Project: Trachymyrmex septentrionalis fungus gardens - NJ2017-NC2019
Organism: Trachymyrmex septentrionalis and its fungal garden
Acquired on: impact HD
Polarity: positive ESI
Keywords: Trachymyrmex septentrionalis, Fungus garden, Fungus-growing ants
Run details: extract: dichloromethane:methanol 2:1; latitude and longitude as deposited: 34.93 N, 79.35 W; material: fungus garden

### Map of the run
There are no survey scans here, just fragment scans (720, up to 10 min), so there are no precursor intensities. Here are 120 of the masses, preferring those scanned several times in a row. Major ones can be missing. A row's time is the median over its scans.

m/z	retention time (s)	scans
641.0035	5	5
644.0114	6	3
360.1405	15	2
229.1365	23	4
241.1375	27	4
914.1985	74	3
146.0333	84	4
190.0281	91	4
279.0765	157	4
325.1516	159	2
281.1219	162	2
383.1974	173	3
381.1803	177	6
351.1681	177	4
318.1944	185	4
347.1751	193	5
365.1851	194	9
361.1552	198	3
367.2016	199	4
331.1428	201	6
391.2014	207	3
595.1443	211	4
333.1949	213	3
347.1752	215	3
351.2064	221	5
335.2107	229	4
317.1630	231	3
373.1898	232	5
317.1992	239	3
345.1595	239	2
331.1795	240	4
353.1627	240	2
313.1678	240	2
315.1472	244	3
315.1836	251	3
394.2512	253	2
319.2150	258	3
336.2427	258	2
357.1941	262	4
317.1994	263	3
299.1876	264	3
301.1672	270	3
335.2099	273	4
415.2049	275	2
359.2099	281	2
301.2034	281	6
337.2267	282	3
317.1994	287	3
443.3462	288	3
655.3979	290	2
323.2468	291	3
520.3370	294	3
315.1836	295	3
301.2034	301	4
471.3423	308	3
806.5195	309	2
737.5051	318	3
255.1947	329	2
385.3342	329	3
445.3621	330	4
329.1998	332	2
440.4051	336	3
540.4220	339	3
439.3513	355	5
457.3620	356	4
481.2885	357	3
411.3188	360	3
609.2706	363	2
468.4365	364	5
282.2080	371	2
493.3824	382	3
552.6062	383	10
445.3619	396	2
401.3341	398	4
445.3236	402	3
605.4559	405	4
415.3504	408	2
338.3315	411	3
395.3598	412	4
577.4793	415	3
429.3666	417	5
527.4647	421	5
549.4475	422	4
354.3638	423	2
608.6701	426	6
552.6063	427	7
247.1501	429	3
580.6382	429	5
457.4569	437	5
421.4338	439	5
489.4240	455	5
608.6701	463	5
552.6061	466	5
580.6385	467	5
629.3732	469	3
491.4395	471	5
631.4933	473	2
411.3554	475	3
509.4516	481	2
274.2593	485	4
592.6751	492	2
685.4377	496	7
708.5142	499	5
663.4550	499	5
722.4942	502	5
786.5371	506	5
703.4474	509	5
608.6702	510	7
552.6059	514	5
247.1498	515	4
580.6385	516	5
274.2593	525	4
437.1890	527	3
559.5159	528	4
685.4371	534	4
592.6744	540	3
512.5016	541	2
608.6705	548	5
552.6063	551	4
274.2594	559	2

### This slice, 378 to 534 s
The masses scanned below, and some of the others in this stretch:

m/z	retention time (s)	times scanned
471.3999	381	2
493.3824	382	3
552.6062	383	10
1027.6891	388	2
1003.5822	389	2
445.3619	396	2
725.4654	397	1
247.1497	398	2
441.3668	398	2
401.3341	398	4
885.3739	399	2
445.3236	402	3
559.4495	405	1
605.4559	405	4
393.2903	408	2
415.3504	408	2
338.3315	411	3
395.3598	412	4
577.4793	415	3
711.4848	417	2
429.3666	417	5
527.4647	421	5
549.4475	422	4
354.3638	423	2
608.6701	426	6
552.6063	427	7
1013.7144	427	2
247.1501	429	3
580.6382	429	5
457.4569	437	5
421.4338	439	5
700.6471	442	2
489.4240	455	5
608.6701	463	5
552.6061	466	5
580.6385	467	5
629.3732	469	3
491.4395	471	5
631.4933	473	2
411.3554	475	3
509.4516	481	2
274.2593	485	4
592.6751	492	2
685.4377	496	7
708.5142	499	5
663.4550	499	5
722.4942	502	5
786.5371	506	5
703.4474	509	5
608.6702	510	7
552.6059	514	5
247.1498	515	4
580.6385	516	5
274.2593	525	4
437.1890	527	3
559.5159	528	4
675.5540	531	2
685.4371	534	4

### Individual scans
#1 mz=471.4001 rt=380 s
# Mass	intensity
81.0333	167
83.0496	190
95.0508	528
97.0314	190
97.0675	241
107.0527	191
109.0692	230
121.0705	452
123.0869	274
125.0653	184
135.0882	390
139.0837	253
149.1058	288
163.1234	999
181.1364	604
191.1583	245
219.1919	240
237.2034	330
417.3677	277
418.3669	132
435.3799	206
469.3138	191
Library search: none. No confident formula. Losses from the precursor: 3 H2O to 417.3677. Fragments with one fitting formula: 163.1234 C10H15N2+, 83.0496 C5H7O+, 81.0333 C5H5O+.

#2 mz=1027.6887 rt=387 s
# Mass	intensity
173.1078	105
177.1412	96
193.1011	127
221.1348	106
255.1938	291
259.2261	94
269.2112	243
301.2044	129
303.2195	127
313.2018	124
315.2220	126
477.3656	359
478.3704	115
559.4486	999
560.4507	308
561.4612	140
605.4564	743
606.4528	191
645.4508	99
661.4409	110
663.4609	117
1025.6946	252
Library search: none. No confident formula. Fragments with one fitting formula: 173.1078 C11H13N2+.

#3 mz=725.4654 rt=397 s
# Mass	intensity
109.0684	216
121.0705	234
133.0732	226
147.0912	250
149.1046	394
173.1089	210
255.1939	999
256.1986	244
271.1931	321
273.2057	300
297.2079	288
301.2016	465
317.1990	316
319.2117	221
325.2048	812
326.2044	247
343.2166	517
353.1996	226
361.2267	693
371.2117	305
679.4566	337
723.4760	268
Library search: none. No confident formula.

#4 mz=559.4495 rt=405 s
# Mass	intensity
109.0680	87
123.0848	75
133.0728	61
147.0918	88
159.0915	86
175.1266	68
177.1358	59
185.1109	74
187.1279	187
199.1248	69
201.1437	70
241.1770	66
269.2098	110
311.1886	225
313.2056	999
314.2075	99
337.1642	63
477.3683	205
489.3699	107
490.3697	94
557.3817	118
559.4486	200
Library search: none. No confident formula.

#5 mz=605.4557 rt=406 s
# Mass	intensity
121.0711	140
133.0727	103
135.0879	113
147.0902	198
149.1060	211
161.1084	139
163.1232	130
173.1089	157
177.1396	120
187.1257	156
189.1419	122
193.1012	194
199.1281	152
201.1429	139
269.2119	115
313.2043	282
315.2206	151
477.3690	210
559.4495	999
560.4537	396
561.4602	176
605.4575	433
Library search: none. No confident formula. Losses from the precursor: CH2O2 to 559.4495. Fragments with one fitting formula: 163.1232 C10H15N2+.

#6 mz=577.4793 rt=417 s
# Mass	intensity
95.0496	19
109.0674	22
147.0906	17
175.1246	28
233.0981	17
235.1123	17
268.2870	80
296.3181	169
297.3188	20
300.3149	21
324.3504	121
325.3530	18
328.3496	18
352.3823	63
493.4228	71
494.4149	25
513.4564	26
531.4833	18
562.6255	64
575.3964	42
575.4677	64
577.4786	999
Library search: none. Formula candidates: C31H65N2O7+ 0.09. Fragments with one fitting formula: 95.0496 C6H7O+.

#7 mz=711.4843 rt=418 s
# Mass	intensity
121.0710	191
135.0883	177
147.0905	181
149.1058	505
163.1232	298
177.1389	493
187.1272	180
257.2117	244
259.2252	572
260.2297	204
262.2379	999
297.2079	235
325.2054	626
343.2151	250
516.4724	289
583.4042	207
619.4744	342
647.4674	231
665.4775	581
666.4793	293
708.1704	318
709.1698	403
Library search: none. No confident formula. Losses from the precursor: CH2O2 to 665.4775, CH2O2 + H2O to 647.4674. Fragments with one fitting formula: 163.1232 C10H15N2+.

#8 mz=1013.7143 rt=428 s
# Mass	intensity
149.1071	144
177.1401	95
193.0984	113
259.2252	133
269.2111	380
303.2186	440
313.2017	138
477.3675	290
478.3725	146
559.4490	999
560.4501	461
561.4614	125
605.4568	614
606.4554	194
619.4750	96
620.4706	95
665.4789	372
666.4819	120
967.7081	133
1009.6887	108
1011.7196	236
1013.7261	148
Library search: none. No confident formula. Losses from the precursor: CH2O2 to 967.7081. Fragments with one fitting formula: 149.1071 C9H13N2+.

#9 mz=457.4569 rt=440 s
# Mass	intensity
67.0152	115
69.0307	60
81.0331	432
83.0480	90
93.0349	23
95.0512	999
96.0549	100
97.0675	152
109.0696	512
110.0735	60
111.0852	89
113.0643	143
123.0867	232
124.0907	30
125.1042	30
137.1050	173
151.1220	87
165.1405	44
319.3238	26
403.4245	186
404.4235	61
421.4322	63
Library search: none. No confident formula. Losses from the precursor: 3 H2O to 403.4245. Fragments with one fitting formula: 81.0331 C5H5O+.

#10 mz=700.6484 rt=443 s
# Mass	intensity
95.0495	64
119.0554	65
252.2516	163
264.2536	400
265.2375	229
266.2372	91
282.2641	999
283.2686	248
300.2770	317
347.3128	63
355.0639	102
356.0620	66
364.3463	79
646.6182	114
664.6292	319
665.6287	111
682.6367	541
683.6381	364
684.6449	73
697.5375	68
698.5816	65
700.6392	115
Best ion formula, uncertain: C42H86NO6+. This scan alone may not settle the call.

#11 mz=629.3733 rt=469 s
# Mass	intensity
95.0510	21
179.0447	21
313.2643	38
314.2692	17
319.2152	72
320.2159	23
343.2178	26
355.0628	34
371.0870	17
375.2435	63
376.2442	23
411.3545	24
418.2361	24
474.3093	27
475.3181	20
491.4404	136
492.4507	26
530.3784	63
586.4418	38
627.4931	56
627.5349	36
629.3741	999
Best ion formula, uncertain: C38H55NaO4P+. This ion alone may not settle the call.

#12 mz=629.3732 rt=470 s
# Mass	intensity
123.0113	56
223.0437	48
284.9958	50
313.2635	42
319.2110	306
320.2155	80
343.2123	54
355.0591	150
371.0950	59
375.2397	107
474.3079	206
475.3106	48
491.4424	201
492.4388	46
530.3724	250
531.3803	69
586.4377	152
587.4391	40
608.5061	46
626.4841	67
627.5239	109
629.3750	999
Best ion formula, uncertain: C38H55NaO4P+. This ion alone may not settle the call.

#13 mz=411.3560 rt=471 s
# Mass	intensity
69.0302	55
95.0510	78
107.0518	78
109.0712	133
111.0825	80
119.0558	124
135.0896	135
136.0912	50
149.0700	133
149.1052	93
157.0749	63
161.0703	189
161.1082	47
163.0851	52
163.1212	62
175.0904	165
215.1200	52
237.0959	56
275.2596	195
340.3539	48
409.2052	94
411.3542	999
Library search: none. No confident formula.

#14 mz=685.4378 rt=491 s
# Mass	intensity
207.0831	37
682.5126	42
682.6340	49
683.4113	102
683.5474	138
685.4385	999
Best ion formula, uncertain: C42H63NaO4P+. This ion alone may not settle the call.

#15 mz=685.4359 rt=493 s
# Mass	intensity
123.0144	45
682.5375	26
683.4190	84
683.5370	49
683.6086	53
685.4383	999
The ion is C42H63NaO4P+. This ion alone may not settle the call.

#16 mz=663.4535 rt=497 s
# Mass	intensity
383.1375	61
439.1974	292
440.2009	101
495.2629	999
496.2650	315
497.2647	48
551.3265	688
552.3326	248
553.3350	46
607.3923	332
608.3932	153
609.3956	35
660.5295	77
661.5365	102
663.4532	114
Best ion formula, uncertain: C42H64O4P+. This scan alone may not settle the call.

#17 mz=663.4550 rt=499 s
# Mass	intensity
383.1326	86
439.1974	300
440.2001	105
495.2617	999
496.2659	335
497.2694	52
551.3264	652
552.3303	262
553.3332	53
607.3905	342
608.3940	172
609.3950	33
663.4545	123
The ion is C42H64O4P+. This scan alone may not settle the call.

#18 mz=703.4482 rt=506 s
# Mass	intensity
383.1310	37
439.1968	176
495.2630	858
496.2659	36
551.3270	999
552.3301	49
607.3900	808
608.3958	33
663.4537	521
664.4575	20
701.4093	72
Best ion formula, uncertain: C42H65NaO5P+.
Fragment ions: 495.2630 = C28H41NaO4P+ | 663.4537 = C42H64O4P+ (loss of HNaO)

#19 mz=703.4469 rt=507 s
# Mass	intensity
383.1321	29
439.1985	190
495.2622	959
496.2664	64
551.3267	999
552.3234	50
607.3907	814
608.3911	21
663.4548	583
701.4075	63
Best ion formula, uncertain: C42H65NaO5P+.
Fragment ions: 495.2622 = C28H41NaO4P+ | 551.3267 = C32H49NaO4P+ (loss of C10H16O) | 607.3907 = C38H56O4P+ (loss of C4H9NaO) | 663.4548 = C42H64O4P+ (loss of HNaO)

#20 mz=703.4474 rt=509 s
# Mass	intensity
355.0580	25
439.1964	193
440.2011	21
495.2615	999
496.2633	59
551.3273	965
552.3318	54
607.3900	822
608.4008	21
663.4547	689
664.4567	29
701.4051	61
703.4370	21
Best ion formula, uncertain: C42H65NaO5P+.
Fragment ions: 663.4547 = C42H64O4P+ (loss of HNaO)

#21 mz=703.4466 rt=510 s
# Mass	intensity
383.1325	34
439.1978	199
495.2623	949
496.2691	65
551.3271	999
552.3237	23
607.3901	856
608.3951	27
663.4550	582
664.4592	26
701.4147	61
Best ion formula, uncertain: C42H65NaO5P+.
Fragment ions: 495.2623 = C28H41NaO4P+ | 663.4550 = C42H64O4P+ (loss of HNaO)

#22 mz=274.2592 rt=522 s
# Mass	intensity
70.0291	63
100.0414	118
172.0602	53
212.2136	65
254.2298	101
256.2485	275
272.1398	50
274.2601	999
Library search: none. No confident formula. Losses from the precursor: H2O to 256.2485. Fragments with one fitting formula: 70.0291 C3H4NO+.

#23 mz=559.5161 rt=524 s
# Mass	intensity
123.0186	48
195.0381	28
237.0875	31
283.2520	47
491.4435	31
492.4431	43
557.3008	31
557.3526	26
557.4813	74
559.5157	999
Reads as inorganic or metal-containing ion. This scan alone may not settle the call.

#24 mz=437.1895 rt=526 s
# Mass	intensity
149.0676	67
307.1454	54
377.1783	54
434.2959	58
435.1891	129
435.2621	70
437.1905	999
Best ion formula, uncertain: C25H29N2O3S+. This scan alone may not settle the call.

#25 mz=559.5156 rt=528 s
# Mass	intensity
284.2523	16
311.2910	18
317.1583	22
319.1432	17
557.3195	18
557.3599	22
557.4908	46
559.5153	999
Reads as inorganic or metal-containing ion. This scan alone may not settle the call.

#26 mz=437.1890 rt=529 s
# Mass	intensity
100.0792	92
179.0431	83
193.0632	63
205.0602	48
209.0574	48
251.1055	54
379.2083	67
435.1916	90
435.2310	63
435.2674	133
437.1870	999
Best ion formula, uncertain: C25H29N2O3S+. This scan alone may not settle the call.

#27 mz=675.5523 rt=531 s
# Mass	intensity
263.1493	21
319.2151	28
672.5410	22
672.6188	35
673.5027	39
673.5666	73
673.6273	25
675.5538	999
Reads as inorganic or metal-containing ion.

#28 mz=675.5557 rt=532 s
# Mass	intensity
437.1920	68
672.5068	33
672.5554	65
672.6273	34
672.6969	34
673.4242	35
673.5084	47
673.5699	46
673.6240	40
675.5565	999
Reads as inorganic or metal-containing ion.

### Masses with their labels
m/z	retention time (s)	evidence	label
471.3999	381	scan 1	not assigned
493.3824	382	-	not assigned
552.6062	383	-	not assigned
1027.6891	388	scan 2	not assigned
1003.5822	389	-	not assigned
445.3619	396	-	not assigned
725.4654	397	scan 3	not assigned
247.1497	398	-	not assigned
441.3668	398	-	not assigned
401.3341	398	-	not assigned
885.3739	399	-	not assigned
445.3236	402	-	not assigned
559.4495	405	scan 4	not assigned
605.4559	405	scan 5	not assigned
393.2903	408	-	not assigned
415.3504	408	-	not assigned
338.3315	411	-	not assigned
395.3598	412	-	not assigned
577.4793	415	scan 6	not assigned
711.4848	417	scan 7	not assigned
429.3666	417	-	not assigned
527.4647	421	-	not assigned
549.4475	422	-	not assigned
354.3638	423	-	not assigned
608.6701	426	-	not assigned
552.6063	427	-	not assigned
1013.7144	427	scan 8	not assigned
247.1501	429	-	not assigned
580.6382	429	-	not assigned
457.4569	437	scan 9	not assigned
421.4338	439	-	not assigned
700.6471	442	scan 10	tentatively C42H86NO6+
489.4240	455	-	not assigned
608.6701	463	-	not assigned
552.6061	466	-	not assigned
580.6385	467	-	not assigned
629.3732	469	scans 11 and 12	tentatively C38H55NaO4P+
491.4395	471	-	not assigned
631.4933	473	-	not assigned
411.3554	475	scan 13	not assigned
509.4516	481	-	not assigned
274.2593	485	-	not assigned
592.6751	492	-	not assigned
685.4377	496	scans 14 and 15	tentatively C42H63NaO4P+
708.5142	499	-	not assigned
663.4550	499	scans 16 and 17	tentatively C42H64O4P+
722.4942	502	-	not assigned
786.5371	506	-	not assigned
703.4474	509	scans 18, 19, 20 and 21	tentatively C42H65NaO5P+
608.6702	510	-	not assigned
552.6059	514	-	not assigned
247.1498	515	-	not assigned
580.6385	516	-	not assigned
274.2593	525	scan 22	not assigned
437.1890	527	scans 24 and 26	tentatively C25H29N2O3S+
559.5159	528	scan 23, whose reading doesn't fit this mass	not assigned
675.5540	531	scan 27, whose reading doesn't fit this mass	not assigned
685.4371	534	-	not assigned